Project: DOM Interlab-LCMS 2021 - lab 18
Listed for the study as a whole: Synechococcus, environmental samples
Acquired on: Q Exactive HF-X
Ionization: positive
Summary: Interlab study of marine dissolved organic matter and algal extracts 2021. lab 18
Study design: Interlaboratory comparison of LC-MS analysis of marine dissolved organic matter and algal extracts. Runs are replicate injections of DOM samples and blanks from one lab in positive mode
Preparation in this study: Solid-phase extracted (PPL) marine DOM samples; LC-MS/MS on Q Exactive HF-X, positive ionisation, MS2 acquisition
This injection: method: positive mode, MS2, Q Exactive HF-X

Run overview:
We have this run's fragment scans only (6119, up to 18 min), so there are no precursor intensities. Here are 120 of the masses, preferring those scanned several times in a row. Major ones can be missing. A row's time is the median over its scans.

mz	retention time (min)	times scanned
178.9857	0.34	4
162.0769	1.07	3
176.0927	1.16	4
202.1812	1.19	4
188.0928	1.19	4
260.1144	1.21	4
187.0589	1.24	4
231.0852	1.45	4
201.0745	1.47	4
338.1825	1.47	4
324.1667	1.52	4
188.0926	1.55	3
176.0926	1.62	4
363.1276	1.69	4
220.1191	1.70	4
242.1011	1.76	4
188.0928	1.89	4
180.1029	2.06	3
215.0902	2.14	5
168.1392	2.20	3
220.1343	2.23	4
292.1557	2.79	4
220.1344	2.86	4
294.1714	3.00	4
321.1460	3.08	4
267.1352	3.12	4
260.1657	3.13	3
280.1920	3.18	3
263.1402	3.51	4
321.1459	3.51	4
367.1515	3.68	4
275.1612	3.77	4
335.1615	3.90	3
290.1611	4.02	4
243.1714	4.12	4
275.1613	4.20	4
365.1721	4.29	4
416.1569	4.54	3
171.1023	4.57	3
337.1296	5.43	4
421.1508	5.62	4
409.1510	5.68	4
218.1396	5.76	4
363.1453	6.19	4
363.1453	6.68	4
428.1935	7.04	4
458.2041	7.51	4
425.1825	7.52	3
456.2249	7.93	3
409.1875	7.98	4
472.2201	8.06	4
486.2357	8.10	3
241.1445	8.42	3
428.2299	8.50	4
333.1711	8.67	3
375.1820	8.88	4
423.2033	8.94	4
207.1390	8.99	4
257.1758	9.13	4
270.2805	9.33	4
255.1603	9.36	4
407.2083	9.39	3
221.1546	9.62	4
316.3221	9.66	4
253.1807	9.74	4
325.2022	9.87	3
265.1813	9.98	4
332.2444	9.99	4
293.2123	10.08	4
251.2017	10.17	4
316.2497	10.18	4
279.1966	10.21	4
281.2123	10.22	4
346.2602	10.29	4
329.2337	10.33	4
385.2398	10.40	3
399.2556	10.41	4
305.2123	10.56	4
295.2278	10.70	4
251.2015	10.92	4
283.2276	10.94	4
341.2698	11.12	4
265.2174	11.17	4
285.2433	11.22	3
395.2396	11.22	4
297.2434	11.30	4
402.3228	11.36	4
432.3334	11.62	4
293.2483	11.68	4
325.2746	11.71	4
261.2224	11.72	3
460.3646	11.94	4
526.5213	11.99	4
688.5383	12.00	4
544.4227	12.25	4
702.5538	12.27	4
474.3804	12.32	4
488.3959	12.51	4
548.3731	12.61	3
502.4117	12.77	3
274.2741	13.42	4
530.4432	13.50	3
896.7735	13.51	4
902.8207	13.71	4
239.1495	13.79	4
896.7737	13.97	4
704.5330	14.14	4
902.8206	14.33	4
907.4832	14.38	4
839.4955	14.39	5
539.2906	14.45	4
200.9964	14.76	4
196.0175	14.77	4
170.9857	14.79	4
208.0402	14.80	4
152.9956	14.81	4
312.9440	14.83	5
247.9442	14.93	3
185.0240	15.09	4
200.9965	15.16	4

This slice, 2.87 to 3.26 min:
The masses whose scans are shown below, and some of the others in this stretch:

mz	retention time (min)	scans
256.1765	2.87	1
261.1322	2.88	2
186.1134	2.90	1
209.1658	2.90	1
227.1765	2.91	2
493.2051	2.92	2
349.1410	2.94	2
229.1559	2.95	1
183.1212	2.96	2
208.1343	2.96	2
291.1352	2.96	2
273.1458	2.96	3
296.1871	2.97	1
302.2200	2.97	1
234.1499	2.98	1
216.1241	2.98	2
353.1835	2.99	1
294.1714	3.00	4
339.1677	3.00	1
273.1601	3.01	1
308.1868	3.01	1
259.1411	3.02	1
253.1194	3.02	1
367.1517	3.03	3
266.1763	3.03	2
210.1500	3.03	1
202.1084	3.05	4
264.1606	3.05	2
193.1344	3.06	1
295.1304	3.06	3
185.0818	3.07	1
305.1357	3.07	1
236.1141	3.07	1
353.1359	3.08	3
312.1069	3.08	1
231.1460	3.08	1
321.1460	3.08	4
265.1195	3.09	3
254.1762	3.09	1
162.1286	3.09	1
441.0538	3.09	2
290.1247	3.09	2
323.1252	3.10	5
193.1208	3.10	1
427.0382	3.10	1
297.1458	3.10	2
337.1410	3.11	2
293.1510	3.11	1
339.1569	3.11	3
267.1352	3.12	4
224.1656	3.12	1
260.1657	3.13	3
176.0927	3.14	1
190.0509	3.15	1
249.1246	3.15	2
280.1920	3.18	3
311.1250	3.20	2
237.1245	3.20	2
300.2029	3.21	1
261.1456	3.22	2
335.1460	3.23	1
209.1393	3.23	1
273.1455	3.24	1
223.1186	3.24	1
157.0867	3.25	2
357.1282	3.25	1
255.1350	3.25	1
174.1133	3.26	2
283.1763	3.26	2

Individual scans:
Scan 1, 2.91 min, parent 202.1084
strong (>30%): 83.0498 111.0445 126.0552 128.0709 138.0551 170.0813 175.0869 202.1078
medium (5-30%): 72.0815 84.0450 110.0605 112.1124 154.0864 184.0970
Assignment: Composition C9H16NO4+; not identified further.
Peak formulas, by exact mass:
72.0815 C4H10N+ (loss of C5H6O4)
83.0498 C5H7O+ (loss of C4H9NO3)
84.0450 C4H6NO+ (loss of C5H10O3)
110.0605 C6H8NO+ (loss of C3H8O3)
111.0445 C6H7O2+ (loss of C3H9NO2)
112.1124 C7H14N+ (loss of C2H2O4)
126.0552 C6H8NO2+ (loss of C3H8O2)
128.0709 C6H10NO2+ (loss of C3H6O2)
138.0551 C7H8NO2+
154.0864 C8H12NO2+ (loss of CH4O2)
170.0813 C8H12NO3+ (loss of CH4O)
184.0970 C9H14NO3+ (loss of H2O)
202.1078 C9H16NO4+ precursor

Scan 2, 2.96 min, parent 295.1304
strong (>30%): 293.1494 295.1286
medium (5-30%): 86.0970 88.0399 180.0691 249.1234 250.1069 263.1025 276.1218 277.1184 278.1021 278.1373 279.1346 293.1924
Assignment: Ion formula probably C14H19N2O5+.
Peak formulas, by exact mass:
86.0970 C5H12N+
88.0399 C3H6NO2+
180.0691 C12H8N2+•
249.1234 C13H17N2O3+ (loss of CH2O2)
250.1069 C13H16NO4+ (loss of CH3NO)
263.1025 C13H15N2O4+ (loss of CH4O)
277.1184 C14H17N2O4+ (loss of H2O)
278.1021 C14H16NO5+ (loss of NH3)
295.1286 C14H19N2O5+ precursor

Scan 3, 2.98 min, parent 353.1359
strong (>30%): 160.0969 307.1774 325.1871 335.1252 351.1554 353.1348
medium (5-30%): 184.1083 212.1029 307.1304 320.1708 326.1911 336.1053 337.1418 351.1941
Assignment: Composition C16H21N2O7+; not identified further. This scan alone may not settle the call.

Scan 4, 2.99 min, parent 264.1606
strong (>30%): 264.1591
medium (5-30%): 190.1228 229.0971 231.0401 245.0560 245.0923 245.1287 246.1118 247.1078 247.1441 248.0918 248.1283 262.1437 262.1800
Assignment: C15H22NO3+; most likely C15H21NO3 as [M+H]+. No structure assigned.

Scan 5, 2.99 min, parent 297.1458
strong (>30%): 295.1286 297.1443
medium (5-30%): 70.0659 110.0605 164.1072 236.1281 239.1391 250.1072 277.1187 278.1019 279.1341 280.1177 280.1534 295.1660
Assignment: Ion formula probably C14H21N2O5+.
Peak formulas, by exact mass:
70.0659 C4H8N+
110.0605 C6H8NO+ (loss of C8H13NO4)
164.1072 C10H14NO+ (loss of C4H7NO4)
236.1281 C13H18NO3+ (loss of CH3NO2)
239.1391 C12H19N2O3+ (loss of C2H2O2)
250.1072 C13H16NO4+ (loss of CH5NO)
279.1341 C14H19N2O4+ (loss of H2O)
280.1177 C14H18NO5+ (loss of NH3)
297.1443 C14H21N2O5+ precursor

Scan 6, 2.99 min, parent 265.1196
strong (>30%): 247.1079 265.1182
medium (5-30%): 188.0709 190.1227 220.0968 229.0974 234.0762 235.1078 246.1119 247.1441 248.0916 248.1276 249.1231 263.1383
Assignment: Composition C13H17N2O4+; not identified further.
Peak formulas, by exact mass:
188.0709 C11H10NO2+ (loss of C2H7NO2)
190.1227 C12H16NO+ (loss of CHNO3)
220.0968 C12H14NO3+ (loss of CH3NO)
229.0974 C13H13N2O2+ (loss of 2 H2O)
234.0762 C12H12NO4+ (loss of CH5N)
235.1078 C12H15N2O3+ (loss of CH2O)
247.1079 C13H15N2O3+ (loss of H2O)
248.0916 C13H14NO4+ (loss of NH3)
265.1182 C13H17N2O4+ precursor

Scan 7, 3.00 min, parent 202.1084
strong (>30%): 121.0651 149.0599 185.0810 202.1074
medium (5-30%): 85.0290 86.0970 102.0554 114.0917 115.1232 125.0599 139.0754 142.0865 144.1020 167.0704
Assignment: Composition C9H16NO4+; not identified further.
Peak formulas, by exact mass:
85.0290 C4H5O2+ (loss of C5H11NO2)
86.0970 C5H12N+ (loss of C4H4O4)
102.0554 C4H8NO2+ (loss of C5H8O2)
114.0917 C6H12NO+ (loss of C3H4O3)
121.0651 C8H9O+
125.0599 C7H9O2+ (loss of C2H7NO2)
139.0754 C8H11O2+ (loss of CH5NO2)
142.0865 C7H12NO2+ (loss of C2H4O2)
144.1020 C7H14NO2+ (loss of C2H2O2)
149.0599 C9H9O2+ (loss of 2 H2O + NH3)
167.0704 C9H11O3+ (loss of H2O + NH3)
185.0810 C9H13O4+ (loss of NH3)
202.1074 C9H16NO4+ precursor

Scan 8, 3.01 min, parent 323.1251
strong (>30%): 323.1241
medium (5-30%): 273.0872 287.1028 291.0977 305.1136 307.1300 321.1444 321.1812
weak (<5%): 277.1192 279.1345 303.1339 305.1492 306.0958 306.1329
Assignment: Ion formula probably C15H19N2O6+.
Peak formulas, by exact mass:
273.0872 C14H13N2O4+
277.1192 C14H17N2O4+ (loss of CH2O2)
279.1345 C14H19N2O4+ (loss of CO2)
287.1028 C15H15N2O4+ (loss of 2 H2O)
291.0977 C14H15N2O5+ (loss of CH4O)
305.1136 C15H17N2O5+ (loss of H2O)
323.1241 C15H19N2O6+ precursor

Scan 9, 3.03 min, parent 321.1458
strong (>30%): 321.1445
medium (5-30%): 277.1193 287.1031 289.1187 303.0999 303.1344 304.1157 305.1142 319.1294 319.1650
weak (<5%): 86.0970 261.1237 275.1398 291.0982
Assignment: Composition C16H21N2O5+; not identified further.
Peak formulas, by exact mass:
86.0970 C5H12N+
261.1237 C14H17N2O3+ (loss of C2H4O2)
275.1398 C15H19N2O3+ (loss of CH2O2)
277.1193 C14H17N2O4+ (loss of C2H4O)
287.1031 C15H15N2O4+
289.1187 C15H17N2O4+ (loss of CH4O)
291.0982 C14H15N2O5+ (loss of C2H6)
303.1344 C16H19N2O4+ (loss of H2O)
305.1142 C15H17N2O5+ (loss of CH4)
321.1445 C16H21N2O5+ precursor

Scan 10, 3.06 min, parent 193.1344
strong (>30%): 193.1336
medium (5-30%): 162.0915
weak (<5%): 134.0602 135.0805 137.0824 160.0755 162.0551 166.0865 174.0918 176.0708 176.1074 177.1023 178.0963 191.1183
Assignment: C11H17N2O+; most likely C11H16N2O as [M+H]+. No structure assigned.

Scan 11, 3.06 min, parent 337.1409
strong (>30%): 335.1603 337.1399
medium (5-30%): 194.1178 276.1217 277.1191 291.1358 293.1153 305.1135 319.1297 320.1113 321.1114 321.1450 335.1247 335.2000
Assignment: Ion formula probably C16H21N2O6+.
Peak formulas, by exact mass:
194.1178 C11H16NO2+ (loss of C5H5NO4)
277.1191 C14H17N2O4+ (loss of C2H4O2)
291.1358 C15H19N2O4+ (loss of CH2O2)
293.1153 C14H17N2O5+ (loss of C2H4O)
305.1135 C15H17N2O5+ (loss of CH4O)
319.1297 C16H19N2O5+ (loss of H2O)
337.1399 C16H21N2O6+ precursor

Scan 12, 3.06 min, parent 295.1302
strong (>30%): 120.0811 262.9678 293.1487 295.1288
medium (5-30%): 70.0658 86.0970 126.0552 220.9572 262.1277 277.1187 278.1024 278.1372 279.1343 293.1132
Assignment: C14H19N2O5+; most likely C14H18N2O5 as [M+H]+. No structure assigned. Likely class: Carboxylic acids and derivatives.
Peak formulas, by exact mass:
70.0658 C4H8N+
86.0970 C5H12N+
120.0811 C8H10N+ (loss of C6H9NO5)
126.0552 C6H8NO2+ (loss of C8H11NO3)
277.1187 C14H17N2O4+ (loss of H2O)
278.1024 C14H16NO5+ (loss of NH3)
295.1288 C14H19N2O5+ precursor
Possible structures for C14H18N2O5 [M+H]+ (probability):
Aspartame, COC(=O)C(Cc1ccccc1)NC(=O)C(N)CC(=O)O, p=0.24
Glutamylphenylalanine, NC(CCC(=O)NC(Cc1ccccc1)C(=O)O)C(=O)O, p=0.04
none of these, p=0.72

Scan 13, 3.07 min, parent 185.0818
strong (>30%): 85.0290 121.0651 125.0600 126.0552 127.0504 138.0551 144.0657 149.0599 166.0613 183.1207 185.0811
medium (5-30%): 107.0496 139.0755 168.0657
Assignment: Mass differences fit 2 H2O to 149.0599, CH2O2 to 139.0755, C2H4O2 to 125.0600, CH2O2 + H2O to 121.0651. Small ions: 107.0496 C7H7O+, 85.0290 C4H5O2+.

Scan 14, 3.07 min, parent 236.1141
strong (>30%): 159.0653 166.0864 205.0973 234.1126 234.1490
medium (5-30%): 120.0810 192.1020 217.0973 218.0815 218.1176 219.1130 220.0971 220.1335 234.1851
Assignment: Composition C9H18NO6+; not identified further. This scan alone may not settle the call.

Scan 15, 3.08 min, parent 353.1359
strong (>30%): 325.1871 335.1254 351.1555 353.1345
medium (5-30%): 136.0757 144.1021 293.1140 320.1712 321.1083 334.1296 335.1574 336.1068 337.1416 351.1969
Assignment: Ion formula probably C16H21N2O7+. This scan alone may not settle the call.
Peak formulas, by exact mass:
136.0757 C8H10NO+
144.1021 C7H14NO2+
293.1140 C14H17N2O5+ (loss of C2H4O2)
321.1083 C15H17N2O6+ (loss of CH4O)
335.1254 C16H19N2O6+ (loss of H2O)
336.1068 C16H18NO7+ (loss of NH3)
353.1345 C16H21N2O7+ precursor

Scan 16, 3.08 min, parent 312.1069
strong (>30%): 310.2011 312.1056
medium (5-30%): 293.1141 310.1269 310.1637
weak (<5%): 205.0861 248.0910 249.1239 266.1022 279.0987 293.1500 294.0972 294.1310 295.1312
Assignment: Composition C12H19NNaO7+; not identified further. Another ion of the same compound would help confirm this.

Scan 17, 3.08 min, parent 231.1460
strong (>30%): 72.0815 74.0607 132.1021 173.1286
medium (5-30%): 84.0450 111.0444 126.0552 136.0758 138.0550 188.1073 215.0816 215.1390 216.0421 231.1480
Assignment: Small ions: 84.0450 C4H6NO+, 74.0607 C3H8NO+, 72.0815 C4H10N+. Ranked ion formulas (unconfirmed): C9H19N4O3+, score 0.46.

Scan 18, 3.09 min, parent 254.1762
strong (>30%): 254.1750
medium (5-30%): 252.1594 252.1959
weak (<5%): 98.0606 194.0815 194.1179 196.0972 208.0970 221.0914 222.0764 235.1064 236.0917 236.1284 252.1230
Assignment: C14H24NO3+; most likely C14H23NO3 as [M+H]+. No structure assigned.

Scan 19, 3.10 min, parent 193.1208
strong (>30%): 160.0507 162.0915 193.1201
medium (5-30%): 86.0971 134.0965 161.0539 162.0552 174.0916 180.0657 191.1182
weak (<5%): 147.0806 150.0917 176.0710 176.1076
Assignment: Small ions: 134.0965 C9H12N+, 86.0971 C5H12N+.

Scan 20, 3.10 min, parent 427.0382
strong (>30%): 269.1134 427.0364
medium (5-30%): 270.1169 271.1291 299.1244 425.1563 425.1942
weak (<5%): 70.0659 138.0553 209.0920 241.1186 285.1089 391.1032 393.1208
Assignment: Small ions: 70.0659 C4H8N+.

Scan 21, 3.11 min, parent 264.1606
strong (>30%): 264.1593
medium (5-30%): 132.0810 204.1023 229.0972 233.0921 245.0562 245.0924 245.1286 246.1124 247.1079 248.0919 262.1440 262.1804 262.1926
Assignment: C15H22NO3+; most likely C15H21NO3 as [M+H]+. No structure assigned.

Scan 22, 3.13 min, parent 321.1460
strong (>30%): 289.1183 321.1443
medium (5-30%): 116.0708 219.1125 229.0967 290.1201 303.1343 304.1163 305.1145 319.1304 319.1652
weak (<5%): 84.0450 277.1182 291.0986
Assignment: C16H21N2O5+; most likely C16H20N2O5 as [M+H]+. No structure assigned.
Peak formulas, by exact mass:
84.0450 C4H6NO+
116.0708 C5H10NO2+
219.1125 C12H15N2O2+ (loss of C4H6O3)
229.0967 C13H13N2O2+ (loss of C3H8O3)
277.1182 C14H17N2O4+ (loss of C2H4O)
289.1183 C15H17N2O4+ (loss of CH4O)
291.0986 C14H15N2O5+ (loss of C2H6)
303.1343 C16H19N2O4+ (loss of H2O)
305.1145 C15H17N2O5+ (loss of CH4)
321.1443 C16H21N2O5+ precursor

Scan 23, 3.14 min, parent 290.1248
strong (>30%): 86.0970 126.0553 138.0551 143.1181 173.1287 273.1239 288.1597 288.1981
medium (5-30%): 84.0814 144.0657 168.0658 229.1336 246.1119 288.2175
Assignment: Composition C12H20NO7+; not identified further.

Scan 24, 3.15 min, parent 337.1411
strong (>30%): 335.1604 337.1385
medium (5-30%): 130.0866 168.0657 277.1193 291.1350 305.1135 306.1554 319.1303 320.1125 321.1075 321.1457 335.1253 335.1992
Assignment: Ion formula probably C16H21N2O6+.
Peak formulas, by exact mass:
130.0866 C6H12NO2+
168.0657 C8H10NO3+ (loss of C8H11NO3)
277.1193 C14H17N2O4+ (loss of C2H4O2)
291.1350 C15H19N2O4+ (loss of CH2O2)
305.1135 C15H17N2O5+ (loss of CH4O)
319.1303 C16H19N2O5+ (loss of H2O)
320.1125 C16H18NO6+ (loss of NH3)
321.1075 C15H17N2O6+ (loss of CH4)
337.1385 C16H21N2O6+ precursor

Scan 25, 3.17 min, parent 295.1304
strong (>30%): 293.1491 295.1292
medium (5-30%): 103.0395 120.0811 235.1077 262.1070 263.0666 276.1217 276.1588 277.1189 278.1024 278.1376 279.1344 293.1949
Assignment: Composition C14H19N2O5+; not identified further.

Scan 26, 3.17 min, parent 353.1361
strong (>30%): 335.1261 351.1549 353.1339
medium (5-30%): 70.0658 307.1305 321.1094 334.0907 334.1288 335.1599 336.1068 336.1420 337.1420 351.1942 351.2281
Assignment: Ion formula probably C16H21N2O7+. The call may need more than this one scan.
Peak formulas, by exact mass:
70.0658 C4H8N+
307.1305 C15H19N2O5+ (loss of CH2O2)
321.1094 C15H17N2O6+ (loss of CH4O)
335.1261 C16H19N2O6+ (loss of H2O)
336.1068 C16H18NO7+ (loss of NH3)
353.1339 C16H21N2O7+ precursor

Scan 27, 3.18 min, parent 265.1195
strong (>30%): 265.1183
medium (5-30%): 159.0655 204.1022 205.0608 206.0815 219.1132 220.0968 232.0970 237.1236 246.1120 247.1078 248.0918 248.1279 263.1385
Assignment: C13H17N2O4+; most likely C13H16N2O4 as [M+H]+. No structure assigned.
Peak formulas, by exact mass:
159.0655 C7H11O4+ (loss of C6H6N2)
204.1022 C12H14NO2+ (loss of CH3NO2)
205.0608 C10H9N2O3+ (loss of C3H8O)
206.0815 C11H12NO3+ (loss of C2H5NO)
219.1132 C12H15N2O2+ (loss of CH2O2)
220.0968 C12H14NO3+ (loss of CH3NO)
237.1236 C12H17N2O3+ (loss of CO)
247.1078 C13H15N2O3+ (loss of H2O)
248.0918 C13H14NO4+ (loss of NH3)
265.1183 C13H17N2O4+ precursor
Possible structures for C13H16N2O4 [M+H]+ (probability):
COc1ccc(C2=NNC(=O)CC2CO)cc1OC, p=0.29
none of these, p=0.71

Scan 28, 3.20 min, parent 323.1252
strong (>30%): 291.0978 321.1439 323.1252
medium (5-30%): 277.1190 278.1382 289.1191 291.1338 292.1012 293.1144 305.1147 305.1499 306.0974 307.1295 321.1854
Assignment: Ion formula probably C15H19N2O6+. This scan alone may not settle the call.

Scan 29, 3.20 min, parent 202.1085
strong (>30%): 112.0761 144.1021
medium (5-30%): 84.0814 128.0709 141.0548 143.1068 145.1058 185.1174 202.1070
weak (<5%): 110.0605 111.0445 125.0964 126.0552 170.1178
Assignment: Composition C9H16NO4+; not identified further.
Peak formulas, by exact mass:
84.0814 C5H10N+ (loss of C4H6O4)
111.0445 C6H7O2+ (loss of C3H9NO2)
112.0761 C6H10NO+ (loss of C3H6O3)
125.0964 C8H13O+ (loss of CH3NO3)
126.0552 C6H8NO2+ (loss of C3H8O2)
128.0709 C6H10NO2+ (loss of C3H6O2)
141.0548 C7H9O3+ (loss of C2H7NO)
143.1068 C8H15O2+ (loss of CHNO2)
144.1021 C7H14NO2+ (loss of C2H2O2)
202.1070 C9H16NO4+ precursor

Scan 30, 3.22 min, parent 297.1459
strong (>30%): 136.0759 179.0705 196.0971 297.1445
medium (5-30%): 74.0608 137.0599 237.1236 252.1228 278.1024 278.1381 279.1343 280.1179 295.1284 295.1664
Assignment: C14H21N2O5+; most likely C14H20N2O5 as [M+H]+. No structure assigned.
Peak formulas, by exact mass:
74.0608 C3H8NO+
136.0759 C8H10NO+ (loss of C6H11NO4)
137.0599 C8H9O2+ (loss of C6H12N2O3)
179.0705 C10H11O3+ (loss of C4H10N2O2)
196.0971 C10H14NO3+ (loss of C4H7NO2)
237.1236 C12H17N2O3+ (loss of C2H4O2)
252.1228 C13H18NO4+ (loss of CH3NO)
279.1343 C14H19N2O4+ (loss of H2O)
280.1179 C14H18NO5+ (loss of NH3)
297.1445 C14H21N2O5+ precursor
Possible structures for C14H20N2O5 [M+H]+ (probability):
COC(=O)C(Cc1ccc(O)cc1)NC(=O)C(N)C(C)O (in silico), p=0.14
none of these, p=0.86

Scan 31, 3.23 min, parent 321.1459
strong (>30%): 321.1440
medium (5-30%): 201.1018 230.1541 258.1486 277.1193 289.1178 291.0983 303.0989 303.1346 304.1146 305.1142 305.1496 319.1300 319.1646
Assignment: Composition C16H21N2O5+; not identified further. This scan alone may not settle the call.
Peak formulas, by exact mass:
201.1018 C12H13N2O+ (loss of C4H8O4)
230.1541 C15H20NO+ (loss of CHNO4)
277.1193 C14H17N2O4+ (loss of C2H4O)
289.1178 C15H17N2O4+ (loss of CH4O)
291.0983 C14H15N2O5+ (loss of C2H6)
303.1346 C16H19N2O4+ (loss of H2O)
305.1142 C15H17N2O5+ (loss of CH4)
321.1440 C16H21N2O5+ precursor

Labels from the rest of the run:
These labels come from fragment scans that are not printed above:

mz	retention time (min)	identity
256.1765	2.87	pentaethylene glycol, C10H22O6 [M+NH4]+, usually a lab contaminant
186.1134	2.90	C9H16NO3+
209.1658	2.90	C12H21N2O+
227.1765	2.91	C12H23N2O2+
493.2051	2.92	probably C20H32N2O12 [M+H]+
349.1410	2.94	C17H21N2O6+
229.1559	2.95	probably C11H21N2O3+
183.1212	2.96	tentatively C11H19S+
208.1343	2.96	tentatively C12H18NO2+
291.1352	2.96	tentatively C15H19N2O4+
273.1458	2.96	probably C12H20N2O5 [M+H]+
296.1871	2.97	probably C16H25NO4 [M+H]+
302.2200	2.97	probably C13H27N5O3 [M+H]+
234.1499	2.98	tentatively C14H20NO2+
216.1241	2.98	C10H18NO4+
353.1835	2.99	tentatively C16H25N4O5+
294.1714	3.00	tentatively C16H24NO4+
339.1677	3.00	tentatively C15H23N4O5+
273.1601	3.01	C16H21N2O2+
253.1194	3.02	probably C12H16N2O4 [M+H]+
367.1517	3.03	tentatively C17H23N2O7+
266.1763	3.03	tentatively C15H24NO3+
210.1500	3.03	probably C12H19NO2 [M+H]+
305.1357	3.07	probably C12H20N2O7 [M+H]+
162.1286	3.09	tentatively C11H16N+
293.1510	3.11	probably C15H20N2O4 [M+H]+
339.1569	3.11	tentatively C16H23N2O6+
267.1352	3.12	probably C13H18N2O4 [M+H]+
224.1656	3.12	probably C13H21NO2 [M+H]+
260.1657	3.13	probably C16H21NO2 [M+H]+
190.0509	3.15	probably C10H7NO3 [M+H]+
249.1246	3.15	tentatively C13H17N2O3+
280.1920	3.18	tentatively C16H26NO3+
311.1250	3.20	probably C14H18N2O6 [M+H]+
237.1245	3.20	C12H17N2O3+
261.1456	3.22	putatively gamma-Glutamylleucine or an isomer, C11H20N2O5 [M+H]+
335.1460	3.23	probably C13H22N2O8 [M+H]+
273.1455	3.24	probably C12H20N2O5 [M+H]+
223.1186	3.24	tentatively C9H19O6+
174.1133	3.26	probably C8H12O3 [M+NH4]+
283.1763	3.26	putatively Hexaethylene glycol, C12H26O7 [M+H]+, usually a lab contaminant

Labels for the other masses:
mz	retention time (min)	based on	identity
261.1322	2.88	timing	probably [M+Na]+ of the molecule that gives 256.1765 (pentaethylene glycol), usually a lab contaminant
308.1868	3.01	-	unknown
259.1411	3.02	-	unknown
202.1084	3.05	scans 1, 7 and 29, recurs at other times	C9H16NO4+ (perhaps background, or a peak's tail)
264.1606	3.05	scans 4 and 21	probably C15H21NO3 [M+H]+
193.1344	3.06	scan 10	probably C11H16N2O [M+H]+
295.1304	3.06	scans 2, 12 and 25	probably C14H18N2O5 [M+H]+
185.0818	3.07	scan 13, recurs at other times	unknown (perhaps background, or a peak's tail)
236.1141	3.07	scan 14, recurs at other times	probably C9H18NO6+ (perhaps background, or a peak's tail)
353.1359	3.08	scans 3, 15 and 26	probably C16H21N2O7+
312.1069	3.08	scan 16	probably C12H19NNaO7+
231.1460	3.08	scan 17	unknown
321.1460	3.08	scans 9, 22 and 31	probably C16H20N2O5 [M+H]+
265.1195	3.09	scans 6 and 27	probably C13H16N2O4 [M+H]+
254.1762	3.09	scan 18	probably C14H23NO3 [M+H]+
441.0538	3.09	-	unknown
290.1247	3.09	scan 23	probably C12H20NO7+
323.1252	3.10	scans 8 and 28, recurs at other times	tentatively C15H19N2O6+ (perhaps background, or a peak's tail)
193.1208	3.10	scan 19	unknown
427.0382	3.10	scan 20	unknown
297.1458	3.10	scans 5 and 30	probably C14H20N2O5 [M+H]+
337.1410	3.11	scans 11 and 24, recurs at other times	tentatively C16H21N2O6+ (perhaps background, or a peak's tail)
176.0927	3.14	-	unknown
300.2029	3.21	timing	probably [M+NH4]+ of the molecule that gives 283.1763 (putatively Hexaethylene glycol), usually a lab contaminant
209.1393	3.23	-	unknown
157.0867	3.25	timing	probably [M+H]+ of the molecule that gives 174.1133 (C8H12O3)
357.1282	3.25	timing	probably [M+Na]+ of the molecule that gives 335.1460 (C13H22N2O8)
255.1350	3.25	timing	probably [M+H-H2O]+ of the molecule that gives 273.1455 (C12H20N2O5)

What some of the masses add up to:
- At 2.87 min, 2 masses probably come from one molecule, pentaethylene glycol (C10H22O6), usually a lab contaminant: 256.1765 [M+NH4]+ and 261.1322 [M+Na]+.
- At 3.23 min, 2 masses probably come from one molecule, C13H22N2O8: 335.1460 [M+H]+ and 357.1282 [M+Na]+.
- At 3.24 min, 2 masses probably come from one molecule, C12H20N2O5: 273.1455 [M+H]+ and 255.1350 [M+H-H2O]+.
- At 3.26 min, 2 masses probably come from one molecule, putatively Hexaethylene glycol (C12H26O7), usually a lab contaminant: 283.1763 [M+H]+ and 300.2029 [M+NH4]+.
- At 3.26 min, 2 masses probably come from one molecule, C8H12O3: 174.1133 [M+NH4]+ and 157.0867 [M+H]+.